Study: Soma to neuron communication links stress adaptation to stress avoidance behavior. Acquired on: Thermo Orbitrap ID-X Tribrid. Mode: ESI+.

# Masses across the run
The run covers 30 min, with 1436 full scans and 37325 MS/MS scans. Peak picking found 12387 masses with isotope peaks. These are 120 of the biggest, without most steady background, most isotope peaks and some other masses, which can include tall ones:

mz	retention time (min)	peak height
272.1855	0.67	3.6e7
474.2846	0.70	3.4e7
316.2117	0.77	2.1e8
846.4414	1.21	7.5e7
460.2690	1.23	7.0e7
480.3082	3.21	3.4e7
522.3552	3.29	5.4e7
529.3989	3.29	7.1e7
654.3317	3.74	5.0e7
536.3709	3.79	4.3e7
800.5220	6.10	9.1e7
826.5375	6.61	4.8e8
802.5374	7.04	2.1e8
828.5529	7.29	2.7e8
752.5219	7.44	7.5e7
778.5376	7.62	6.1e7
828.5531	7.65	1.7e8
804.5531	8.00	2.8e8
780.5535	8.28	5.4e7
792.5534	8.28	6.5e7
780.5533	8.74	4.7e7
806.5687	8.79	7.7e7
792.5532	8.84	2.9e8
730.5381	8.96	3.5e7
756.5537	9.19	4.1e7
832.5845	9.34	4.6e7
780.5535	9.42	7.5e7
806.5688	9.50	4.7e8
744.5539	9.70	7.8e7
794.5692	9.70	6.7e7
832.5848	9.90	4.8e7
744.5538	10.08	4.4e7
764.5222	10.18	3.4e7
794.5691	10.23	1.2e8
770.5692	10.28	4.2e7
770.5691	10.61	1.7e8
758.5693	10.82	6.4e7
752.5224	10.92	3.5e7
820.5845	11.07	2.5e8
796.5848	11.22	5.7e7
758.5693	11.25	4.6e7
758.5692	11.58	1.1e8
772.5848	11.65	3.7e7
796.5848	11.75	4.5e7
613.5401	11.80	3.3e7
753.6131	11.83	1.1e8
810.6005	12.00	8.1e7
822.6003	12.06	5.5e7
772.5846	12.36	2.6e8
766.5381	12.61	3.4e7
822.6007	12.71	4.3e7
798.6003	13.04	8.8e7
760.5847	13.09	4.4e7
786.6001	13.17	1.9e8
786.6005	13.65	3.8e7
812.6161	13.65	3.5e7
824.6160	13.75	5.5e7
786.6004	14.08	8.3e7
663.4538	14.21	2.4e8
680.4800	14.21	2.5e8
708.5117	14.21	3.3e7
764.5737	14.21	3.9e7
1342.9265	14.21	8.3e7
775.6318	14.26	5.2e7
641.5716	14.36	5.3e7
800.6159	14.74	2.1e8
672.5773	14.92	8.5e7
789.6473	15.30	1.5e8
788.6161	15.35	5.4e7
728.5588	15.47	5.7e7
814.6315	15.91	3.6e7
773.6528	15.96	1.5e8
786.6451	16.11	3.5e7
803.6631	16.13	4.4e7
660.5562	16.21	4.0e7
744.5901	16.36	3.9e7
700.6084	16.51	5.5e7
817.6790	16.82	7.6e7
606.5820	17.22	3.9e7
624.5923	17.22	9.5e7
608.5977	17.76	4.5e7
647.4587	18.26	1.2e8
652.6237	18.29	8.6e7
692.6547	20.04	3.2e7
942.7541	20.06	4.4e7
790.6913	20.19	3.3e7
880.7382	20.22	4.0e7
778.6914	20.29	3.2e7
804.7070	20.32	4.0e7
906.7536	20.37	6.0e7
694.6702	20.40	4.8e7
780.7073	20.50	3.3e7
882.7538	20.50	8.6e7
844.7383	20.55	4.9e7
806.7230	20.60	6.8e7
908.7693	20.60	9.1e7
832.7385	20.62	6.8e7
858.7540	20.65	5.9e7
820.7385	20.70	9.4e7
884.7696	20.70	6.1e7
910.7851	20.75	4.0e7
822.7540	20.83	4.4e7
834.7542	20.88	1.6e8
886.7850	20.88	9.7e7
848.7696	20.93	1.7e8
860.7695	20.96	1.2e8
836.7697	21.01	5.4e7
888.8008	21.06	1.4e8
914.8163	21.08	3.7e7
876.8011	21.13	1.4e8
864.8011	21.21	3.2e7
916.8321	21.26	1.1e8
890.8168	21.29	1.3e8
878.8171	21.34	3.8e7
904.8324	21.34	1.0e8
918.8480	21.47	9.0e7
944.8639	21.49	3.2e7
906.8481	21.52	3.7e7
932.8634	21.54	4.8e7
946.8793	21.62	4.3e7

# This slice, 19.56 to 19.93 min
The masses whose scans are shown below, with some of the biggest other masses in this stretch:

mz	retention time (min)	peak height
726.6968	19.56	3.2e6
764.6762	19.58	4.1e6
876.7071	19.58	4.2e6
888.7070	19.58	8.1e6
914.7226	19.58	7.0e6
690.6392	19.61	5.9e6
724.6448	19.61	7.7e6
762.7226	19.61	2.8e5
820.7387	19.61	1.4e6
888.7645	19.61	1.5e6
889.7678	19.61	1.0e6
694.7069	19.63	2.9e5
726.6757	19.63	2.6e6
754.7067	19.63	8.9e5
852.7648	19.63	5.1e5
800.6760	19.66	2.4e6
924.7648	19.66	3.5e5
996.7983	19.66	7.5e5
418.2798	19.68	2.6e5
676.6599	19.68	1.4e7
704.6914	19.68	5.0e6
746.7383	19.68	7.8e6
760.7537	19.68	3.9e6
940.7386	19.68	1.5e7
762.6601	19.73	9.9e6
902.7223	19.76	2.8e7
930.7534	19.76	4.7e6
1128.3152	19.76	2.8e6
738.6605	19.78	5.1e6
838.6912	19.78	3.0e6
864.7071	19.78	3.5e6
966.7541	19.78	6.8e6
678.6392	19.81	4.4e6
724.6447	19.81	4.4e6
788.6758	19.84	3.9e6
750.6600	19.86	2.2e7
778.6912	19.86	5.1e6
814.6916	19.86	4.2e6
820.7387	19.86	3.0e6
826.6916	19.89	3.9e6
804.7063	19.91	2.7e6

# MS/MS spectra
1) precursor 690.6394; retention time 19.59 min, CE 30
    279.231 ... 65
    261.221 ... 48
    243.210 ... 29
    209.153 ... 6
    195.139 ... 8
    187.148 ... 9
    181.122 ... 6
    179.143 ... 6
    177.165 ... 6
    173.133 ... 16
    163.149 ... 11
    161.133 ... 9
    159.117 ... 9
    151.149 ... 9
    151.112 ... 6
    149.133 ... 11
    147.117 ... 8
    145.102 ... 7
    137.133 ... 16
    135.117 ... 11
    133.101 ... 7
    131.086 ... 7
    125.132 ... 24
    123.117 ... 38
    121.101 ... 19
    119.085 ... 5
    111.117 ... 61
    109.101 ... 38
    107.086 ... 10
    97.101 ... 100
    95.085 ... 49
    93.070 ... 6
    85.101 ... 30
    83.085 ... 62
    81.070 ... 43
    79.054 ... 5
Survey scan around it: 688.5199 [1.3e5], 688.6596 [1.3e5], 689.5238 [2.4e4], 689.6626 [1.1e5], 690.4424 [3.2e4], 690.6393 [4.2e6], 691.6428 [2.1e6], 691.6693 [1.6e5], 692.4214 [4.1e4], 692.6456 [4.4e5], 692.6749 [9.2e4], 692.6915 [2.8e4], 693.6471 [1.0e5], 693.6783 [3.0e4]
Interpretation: Ion C44H84NO4+, likely [M+NH4]+ of C44H80O4; structure open. Estimated probability 0.90.
Peak assignments: m/z 79.054 C6H7+; m/z 81.070 C6H9+; m/z 83.085 C6H11+; m/z 85.101 C6H13+; m/z 93.070 C7H9+; m/z 95.085 C7H11+; m/z 97.101 C7H13+; m/z 107.086 C8H11+; m/z 109.101 C8H13+; m/z 111.117 C8H15+; m/z 119.085 C9H11+; m/z 121.101 C9H13+; m/z 123.117 C9H15+; m/z 125.132 C9H17+; m/z 133.101 C10H13+; m/z 135.117 C10H15+; m/z 137.133 C10H17+; m/z 145.102 C11H13+; m/z 147.117 C11H15+; m/z 149.133 C11H17+; m/z 151.112 C10H15O+; m/z 159.117 C12H15+; m/z 161.133 C12H17+; m/z 163.149 C12H19+; m/z 173.133 C13H17+; m/z 179.143 C12H19O+; m/z 181.122 C11H17O2+; m/z 187.148 C14H19+; m/z 209.153 C13H21O2+; m/z 243.210 C18H27+; m/z 261.221 C18H29O+; m/z 279.231 C18H31O2+

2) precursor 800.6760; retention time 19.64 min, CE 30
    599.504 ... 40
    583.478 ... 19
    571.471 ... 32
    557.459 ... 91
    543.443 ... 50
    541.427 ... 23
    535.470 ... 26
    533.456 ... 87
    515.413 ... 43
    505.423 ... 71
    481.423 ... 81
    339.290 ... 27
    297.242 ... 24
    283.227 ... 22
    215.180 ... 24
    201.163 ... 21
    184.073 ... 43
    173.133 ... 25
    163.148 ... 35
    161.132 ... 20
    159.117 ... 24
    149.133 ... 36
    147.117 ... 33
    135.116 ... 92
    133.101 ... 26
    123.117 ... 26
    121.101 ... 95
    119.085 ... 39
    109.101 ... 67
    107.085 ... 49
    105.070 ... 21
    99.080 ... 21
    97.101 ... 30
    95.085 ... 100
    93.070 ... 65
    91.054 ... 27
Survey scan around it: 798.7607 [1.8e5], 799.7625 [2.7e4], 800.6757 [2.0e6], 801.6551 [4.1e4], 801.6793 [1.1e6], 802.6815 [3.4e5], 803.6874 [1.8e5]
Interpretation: [M+NH4]+ of TG 47:5, C50H86O6 (rule-based lipid annotation).
Peak assignments: m/z 91.054 C7H7+; m/z 93.070 C7H9+; m/z 95.085 C7H11+; m/z 97.101 C7H13+; m/z 99.080 C6H11O+; m/z 105.070 C8H9+; m/z 107.085 C8H11+; m/z 109.101 C8H13+; m/z 119.085 C9H11+; m/z 121.101 C9H13+; m/z 123.117 C9H15+; m/z 133.101 C10H13+; m/z 135.116 C10H15+; m/z 147.117 C11H15+; m/z 149.133 C11H17+; m/z 159.117 C12H15+; m/z 161.132 C12H17+; m/z 163.148 C12H19+; m/z 173.133 C13H17+; m/z 201.163 C15H21+; m/z 215.180 C16H23+; m/z 283.227 C17H31O3+; m/z 297.242 C18H33O3+; m/z 339.290 C21H39O3+; m/z 481.423 C30H57O4+; m/z 505.423 C32H57O4+; m/z 533.456 C34H61O4+; m/z 535.470 C34H63O4+; m/z 571.471 C37H63O4+

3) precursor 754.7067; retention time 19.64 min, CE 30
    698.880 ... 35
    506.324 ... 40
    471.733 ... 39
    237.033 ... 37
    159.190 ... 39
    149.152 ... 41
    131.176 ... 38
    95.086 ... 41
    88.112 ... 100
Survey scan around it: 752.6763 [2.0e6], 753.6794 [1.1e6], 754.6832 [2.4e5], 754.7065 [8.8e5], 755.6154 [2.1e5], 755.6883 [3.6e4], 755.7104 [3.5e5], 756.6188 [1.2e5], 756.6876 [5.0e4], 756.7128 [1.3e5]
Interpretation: A weak lead: Cer 50:4;O3, C50H93NO4, [M+H-H2O]+. Some main peaks are unassigned, so the spectrum may be mixed.

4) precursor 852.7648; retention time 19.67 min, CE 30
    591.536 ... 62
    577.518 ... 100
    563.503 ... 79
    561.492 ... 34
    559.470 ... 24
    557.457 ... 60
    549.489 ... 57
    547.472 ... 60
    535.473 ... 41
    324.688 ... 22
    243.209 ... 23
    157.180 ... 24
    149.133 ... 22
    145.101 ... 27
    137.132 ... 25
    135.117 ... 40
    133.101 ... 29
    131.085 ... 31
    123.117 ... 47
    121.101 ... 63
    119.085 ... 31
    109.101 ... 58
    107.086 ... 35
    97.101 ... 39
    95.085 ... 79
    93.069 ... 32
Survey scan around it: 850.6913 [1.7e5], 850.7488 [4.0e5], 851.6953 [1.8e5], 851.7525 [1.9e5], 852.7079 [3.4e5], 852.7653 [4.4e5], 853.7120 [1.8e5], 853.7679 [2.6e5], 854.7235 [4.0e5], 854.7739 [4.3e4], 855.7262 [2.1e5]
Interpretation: Tentative composition C52H102NO7+. Estimated probability 0.57.
Peak assignments: m/z 93.069 C7H9+; m/z 95.085 C7H11+; m/z 97.101 C7H13+; m/z 107.086 C8H11+; m/z 109.101 C8H13+; m/z 119.085 C9H11+; m/z 121.101 C9H13+; m/z 123.117 C9H15+; m/z 131.085 C10H11+; m/z 133.101 C10H13+; m/z 135.117 C10H15+; m/z 137.132 C10H17+; m/z 145.101 C11H13+; m/z 149.133 C11H17+; m/z 535.473 C34H63O4+; m/z 563.503 C36H67O4+; m/z 577.518 C37H69O4+

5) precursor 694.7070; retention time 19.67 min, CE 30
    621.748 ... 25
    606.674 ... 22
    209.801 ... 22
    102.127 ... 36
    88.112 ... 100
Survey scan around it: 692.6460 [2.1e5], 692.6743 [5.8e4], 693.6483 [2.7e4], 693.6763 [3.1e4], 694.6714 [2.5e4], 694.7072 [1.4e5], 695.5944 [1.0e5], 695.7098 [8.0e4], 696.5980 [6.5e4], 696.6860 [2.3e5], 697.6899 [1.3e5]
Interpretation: Ranked ion formulas (unconfirmed): C45H92NO3+ 0.37. Small ions: 102.127 C6H16N+, 88.112 C5H14N+.

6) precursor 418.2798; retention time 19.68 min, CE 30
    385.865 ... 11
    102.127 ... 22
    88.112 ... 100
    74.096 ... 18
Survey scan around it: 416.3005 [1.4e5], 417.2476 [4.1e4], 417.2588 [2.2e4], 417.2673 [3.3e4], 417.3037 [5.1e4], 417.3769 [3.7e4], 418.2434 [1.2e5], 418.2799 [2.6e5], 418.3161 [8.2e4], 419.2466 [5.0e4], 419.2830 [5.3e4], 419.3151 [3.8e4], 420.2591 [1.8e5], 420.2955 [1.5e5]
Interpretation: Tentative composition C21H40NO7+. Estimated probability 0.76.
Peak assignments: m/z 74.096 C4H12N+; m/z 88.112 C5H14N+; m/z 102.127 C6H16N+

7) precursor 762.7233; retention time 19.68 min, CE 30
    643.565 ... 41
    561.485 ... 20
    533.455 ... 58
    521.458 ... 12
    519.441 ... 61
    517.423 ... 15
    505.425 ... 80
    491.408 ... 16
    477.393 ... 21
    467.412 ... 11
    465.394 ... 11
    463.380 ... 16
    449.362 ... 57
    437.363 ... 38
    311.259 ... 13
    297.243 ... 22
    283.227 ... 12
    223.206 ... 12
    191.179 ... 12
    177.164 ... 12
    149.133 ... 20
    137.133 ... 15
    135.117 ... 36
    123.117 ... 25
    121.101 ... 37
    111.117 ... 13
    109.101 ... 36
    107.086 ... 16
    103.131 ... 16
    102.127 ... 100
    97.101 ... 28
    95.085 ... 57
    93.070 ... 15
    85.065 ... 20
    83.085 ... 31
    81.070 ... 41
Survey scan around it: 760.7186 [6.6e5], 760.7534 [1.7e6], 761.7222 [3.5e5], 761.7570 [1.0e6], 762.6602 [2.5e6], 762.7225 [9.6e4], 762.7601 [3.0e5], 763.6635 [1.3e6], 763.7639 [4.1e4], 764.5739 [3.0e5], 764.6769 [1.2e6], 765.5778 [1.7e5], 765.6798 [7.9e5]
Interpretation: Small ions: 135.117 C10H15+, 123.117 C9H15+, 121.101 C9H13+, 111.117 C8H15+, 109.101 C8H13+, 107.086 C8H11+, 102.127 C6H16N+, 97.101 C7H13+, 95.085 C7H11+, 93.070 C7H9+, 85.065 C5H9O+, 83.085 C6H11+, 81.070 C6H9+. The spectrum may be mixed.

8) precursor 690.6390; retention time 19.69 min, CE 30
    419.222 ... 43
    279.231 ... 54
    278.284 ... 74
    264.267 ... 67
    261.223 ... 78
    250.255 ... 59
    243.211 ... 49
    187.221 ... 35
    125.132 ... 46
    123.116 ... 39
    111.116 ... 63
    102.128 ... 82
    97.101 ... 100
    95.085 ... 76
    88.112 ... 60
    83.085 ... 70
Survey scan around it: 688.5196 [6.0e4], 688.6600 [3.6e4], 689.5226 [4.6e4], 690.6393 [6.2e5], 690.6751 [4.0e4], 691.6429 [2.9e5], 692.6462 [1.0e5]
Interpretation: Composition C44H84NO4+; not identified further. Estimated probability 0.94.
Peak assignments: m/z 83.085 C6H11+; m/z 88.112 C5H14N+; m/z 95.085 C7H11+; m/z 97.101 C7H13+; m/z 102.128 C6H16N+; m/z 111.116 C8H15+; m/z 123.116 C9H15+; m/z 125.132 C9H17+; m/z 243.211 C18H27+; m/z 264.267 C18H34N+; m/z 278.284 C19H36N+; m/z 279.231 C18H31O2+

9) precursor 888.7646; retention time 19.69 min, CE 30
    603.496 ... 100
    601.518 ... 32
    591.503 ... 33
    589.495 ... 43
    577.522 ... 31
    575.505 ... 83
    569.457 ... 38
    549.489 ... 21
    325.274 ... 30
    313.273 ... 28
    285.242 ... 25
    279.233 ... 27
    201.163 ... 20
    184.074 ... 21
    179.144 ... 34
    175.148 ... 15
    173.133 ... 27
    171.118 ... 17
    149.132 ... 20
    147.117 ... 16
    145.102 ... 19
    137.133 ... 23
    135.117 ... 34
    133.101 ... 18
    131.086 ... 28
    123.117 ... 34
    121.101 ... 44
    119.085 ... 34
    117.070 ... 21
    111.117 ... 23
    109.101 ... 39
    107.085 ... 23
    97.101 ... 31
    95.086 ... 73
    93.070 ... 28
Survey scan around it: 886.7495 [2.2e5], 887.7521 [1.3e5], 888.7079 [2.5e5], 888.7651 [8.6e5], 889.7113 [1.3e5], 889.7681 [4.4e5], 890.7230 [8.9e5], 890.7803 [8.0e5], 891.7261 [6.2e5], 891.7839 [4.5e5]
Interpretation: Ion C55H102NO7+, likely [M+NH4]+ of C55H98O7; structure open. This scan alone may not settle the call. Estimated probability 0.82.
Peak assignments: m/z 93.070 C7H9+; m/z 95.086 C7H11+; m/z 97.101 C7H13+; m/z 107.085 C8H11+; m/z 109.101 C8H13+; m/z 111.117 C8H15+; m/z 117.070 C9H9+; m/z 119.085 C9H11+; m/z 121.101 C9H13+; m/z 123.117 C9H15+; m/z 131.086 C10H11+; m/z 133.101 C10H13+; m/z 135.117 C10H15+; m/z 137.133 C10H17+; m/z 145.102 C11H13+; m/z 147.117 C11H15+; m/z 149.132 C11H17+; m/z 173.133 C13H17+; m/z 175.148 C13H19+; m/z 201.163 C15H21+; m/z 285.242 C17H33O3+; m/z 313.273 C19H37O3+; m/z 325.274 C20H37O3+; m/z 601.518 C39H69O4+; m/z 603.496 C38H67O5+

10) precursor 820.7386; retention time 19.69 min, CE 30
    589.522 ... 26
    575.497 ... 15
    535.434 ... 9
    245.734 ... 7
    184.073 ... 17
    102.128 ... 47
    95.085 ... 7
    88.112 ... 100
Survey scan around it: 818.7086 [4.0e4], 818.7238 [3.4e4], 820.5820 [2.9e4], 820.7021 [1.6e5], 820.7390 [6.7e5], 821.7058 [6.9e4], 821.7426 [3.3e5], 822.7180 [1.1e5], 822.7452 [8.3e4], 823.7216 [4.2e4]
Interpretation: Tentative composition C51H98NO6+. Estimated probability 0.75. Likely class: Glycerolipids.
Peak assignments: m/z 95.085 C7H11+; m/z 535.434 C33H59O5+

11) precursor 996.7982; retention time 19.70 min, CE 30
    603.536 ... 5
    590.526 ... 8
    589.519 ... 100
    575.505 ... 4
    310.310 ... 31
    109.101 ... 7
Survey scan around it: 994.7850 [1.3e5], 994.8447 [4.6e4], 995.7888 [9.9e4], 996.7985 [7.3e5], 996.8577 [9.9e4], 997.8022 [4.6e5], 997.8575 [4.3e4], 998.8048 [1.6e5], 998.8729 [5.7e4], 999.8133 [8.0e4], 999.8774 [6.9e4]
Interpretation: [M+H]+ of C58H110NO9P; a weak lead is CCCCCC=CCC=CCCCCCCCC(=O)OC(COC(=O)CCCCCCCCCCCCCCCC)COP(=O)(O)OCCNC(=O)CCCCCCCCCCCCCCCCC or something close to it. Estimated probability 0.53.
Peak assignments: m/z 109.101 C8H13+; m/z 310.310 C20H40NO+; m/z 589.519 C38H69O4+; m/z 590.526 C34H73NO4P+
Ranked candidates for C58H110NO9P [M+H]+: CCCCCC=CCC=CCCCCCCCC(=O)OC(COC(=O)CCCCCCCCCCCCCCCC)COP(=O)(O)OCCNC(=O)CCCCCCCCCCCCCCCCC (0.19); CCCCCC=CCC=CCCCCCCCC(=O)OCC(COP(=O)(O)OCCNC(=O)CCCCCCCCCCCCCCCCC)OC(=O)CCCCCCCCCCCCCCCC (0.13); not listed (0.68)

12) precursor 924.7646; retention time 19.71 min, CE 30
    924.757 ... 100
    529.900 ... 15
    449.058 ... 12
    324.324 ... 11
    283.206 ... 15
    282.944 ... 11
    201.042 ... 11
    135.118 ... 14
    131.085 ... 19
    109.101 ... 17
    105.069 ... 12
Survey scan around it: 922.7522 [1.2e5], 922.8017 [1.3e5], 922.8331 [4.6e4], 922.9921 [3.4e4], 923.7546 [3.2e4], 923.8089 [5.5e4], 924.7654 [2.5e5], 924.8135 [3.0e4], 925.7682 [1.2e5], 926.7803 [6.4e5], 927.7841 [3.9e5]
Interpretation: Tentative composition C56H103NNaO7+. Another ion of the same compound would help confirm this. Estimated probability 0.76.
Peak assignments: m/z 105.069 C8H9+; m/z 109.101 C8H13+; m/z 131.085 C10H11+; m/z 201.042 C11H7NO3+•; m/z 283.206 C20H27O+; m/z 924.757 C56H103NNaO7+ (precursor)

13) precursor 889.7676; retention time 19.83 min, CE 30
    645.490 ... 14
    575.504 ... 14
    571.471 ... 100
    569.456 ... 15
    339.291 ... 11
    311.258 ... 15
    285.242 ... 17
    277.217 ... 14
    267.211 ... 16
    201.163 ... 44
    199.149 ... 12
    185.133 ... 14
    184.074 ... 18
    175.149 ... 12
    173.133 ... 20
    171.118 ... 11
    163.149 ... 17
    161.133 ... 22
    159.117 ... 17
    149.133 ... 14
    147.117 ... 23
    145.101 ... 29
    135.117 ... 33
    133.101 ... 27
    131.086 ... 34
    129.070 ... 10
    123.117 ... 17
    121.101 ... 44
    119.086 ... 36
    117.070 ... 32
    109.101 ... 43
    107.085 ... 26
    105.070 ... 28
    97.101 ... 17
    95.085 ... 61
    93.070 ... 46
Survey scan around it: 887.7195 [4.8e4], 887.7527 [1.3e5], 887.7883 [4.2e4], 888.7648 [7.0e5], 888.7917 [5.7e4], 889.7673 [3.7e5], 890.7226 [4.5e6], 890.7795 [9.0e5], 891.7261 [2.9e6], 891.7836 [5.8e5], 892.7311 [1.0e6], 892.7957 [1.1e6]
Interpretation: Small ions: 149.133 C11H17+, 145.101 C11H13+, 135.117 C10H15+, 133.101 C10H13+, 131.086 C10H11+, 123.117 C9H15+, 121.101 C9H13+, 119.086 C9H11+, 117.070 C9H9+, 109.101 C8H13+, 107.085 C8H11+, 105.070 C8H9+, 97.101 C7H13+, 95.085 C7H11+, 93.070 C7H9+.

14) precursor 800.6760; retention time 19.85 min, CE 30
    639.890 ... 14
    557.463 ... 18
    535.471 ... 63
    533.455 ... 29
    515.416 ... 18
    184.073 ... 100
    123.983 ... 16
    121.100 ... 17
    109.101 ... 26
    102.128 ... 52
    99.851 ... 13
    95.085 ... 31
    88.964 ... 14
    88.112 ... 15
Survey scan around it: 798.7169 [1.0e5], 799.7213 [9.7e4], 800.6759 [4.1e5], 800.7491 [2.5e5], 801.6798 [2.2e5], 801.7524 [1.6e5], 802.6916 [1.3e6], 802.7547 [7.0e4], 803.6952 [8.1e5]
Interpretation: Small ions: 109.101 C8H13+, 102.128 C6H16N+, 95.085 C7H11+, 88.112 C5H14N+.

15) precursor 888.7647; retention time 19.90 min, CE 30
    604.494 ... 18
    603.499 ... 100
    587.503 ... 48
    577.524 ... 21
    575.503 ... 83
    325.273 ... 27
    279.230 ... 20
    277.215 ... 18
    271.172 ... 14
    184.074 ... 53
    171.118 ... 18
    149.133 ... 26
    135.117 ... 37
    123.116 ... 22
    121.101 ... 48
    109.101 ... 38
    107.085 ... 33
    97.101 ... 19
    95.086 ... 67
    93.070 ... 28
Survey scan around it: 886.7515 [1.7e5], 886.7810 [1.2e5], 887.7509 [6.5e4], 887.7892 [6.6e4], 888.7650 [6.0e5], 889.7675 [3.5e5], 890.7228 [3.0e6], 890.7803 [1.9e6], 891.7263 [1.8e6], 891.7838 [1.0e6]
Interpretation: Small ions: 135.117 C10H15+, 123.116 C9H15+, 121.101 C9H13+, 109.101 C8H13+, 107.085 C8H11+, 97.101 C7H13+, 95.086 C7H11+, 93.070 C7H9+.

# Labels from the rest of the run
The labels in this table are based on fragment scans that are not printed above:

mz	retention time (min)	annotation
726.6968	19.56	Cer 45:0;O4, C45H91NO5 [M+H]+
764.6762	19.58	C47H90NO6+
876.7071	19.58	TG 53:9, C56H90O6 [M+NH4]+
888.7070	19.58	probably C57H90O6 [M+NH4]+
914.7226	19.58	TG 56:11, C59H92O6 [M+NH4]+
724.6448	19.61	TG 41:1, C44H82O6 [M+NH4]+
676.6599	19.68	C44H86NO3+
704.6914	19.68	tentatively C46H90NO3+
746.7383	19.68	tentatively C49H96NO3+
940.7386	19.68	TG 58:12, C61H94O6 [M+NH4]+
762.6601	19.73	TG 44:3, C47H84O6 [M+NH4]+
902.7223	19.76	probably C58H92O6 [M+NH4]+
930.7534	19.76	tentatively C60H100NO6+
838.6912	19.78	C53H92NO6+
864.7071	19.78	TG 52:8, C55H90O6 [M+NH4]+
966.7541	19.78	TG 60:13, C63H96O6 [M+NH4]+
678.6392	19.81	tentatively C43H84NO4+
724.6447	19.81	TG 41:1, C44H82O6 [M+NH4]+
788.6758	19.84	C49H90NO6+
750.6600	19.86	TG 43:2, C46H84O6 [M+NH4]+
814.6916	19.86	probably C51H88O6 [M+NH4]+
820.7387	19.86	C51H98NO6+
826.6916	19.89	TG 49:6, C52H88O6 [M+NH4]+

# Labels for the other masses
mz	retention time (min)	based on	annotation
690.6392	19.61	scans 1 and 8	probably C44H80O4 [M+NH4]+
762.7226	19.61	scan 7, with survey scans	probably an isotope peak of 760.7175
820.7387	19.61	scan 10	tentatively C51H98NO6+
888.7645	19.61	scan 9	probably C55H98O7 [M+NH4]+
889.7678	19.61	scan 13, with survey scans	probably an isotope peak of 888.7645
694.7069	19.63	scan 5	unknown
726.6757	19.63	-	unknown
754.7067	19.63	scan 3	tentatively Cer 50:4;O3, C50H93NO4 [M+H-H2O]+ (the spectrum may be mixed)
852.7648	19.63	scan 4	tentatively C52H102NO7+
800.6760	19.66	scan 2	TG 47:5, C50H86O6 [M+NH4]+
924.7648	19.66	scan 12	tentatively C56H103NNaO7+
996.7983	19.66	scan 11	tentatively CCCCCC=CCC=CCCCCCCCC(=O)OC(COC(=O)CCCCCCCCCCCCCCCC)COP(=O)(O)OCCNC(=O)CCCCCCCCCCCCCCCCC or an isomer, C58H110NO9P [M+H]+
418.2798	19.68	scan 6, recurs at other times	tentatively C21H40NO7+ (perhaps background, or a peak's tail)
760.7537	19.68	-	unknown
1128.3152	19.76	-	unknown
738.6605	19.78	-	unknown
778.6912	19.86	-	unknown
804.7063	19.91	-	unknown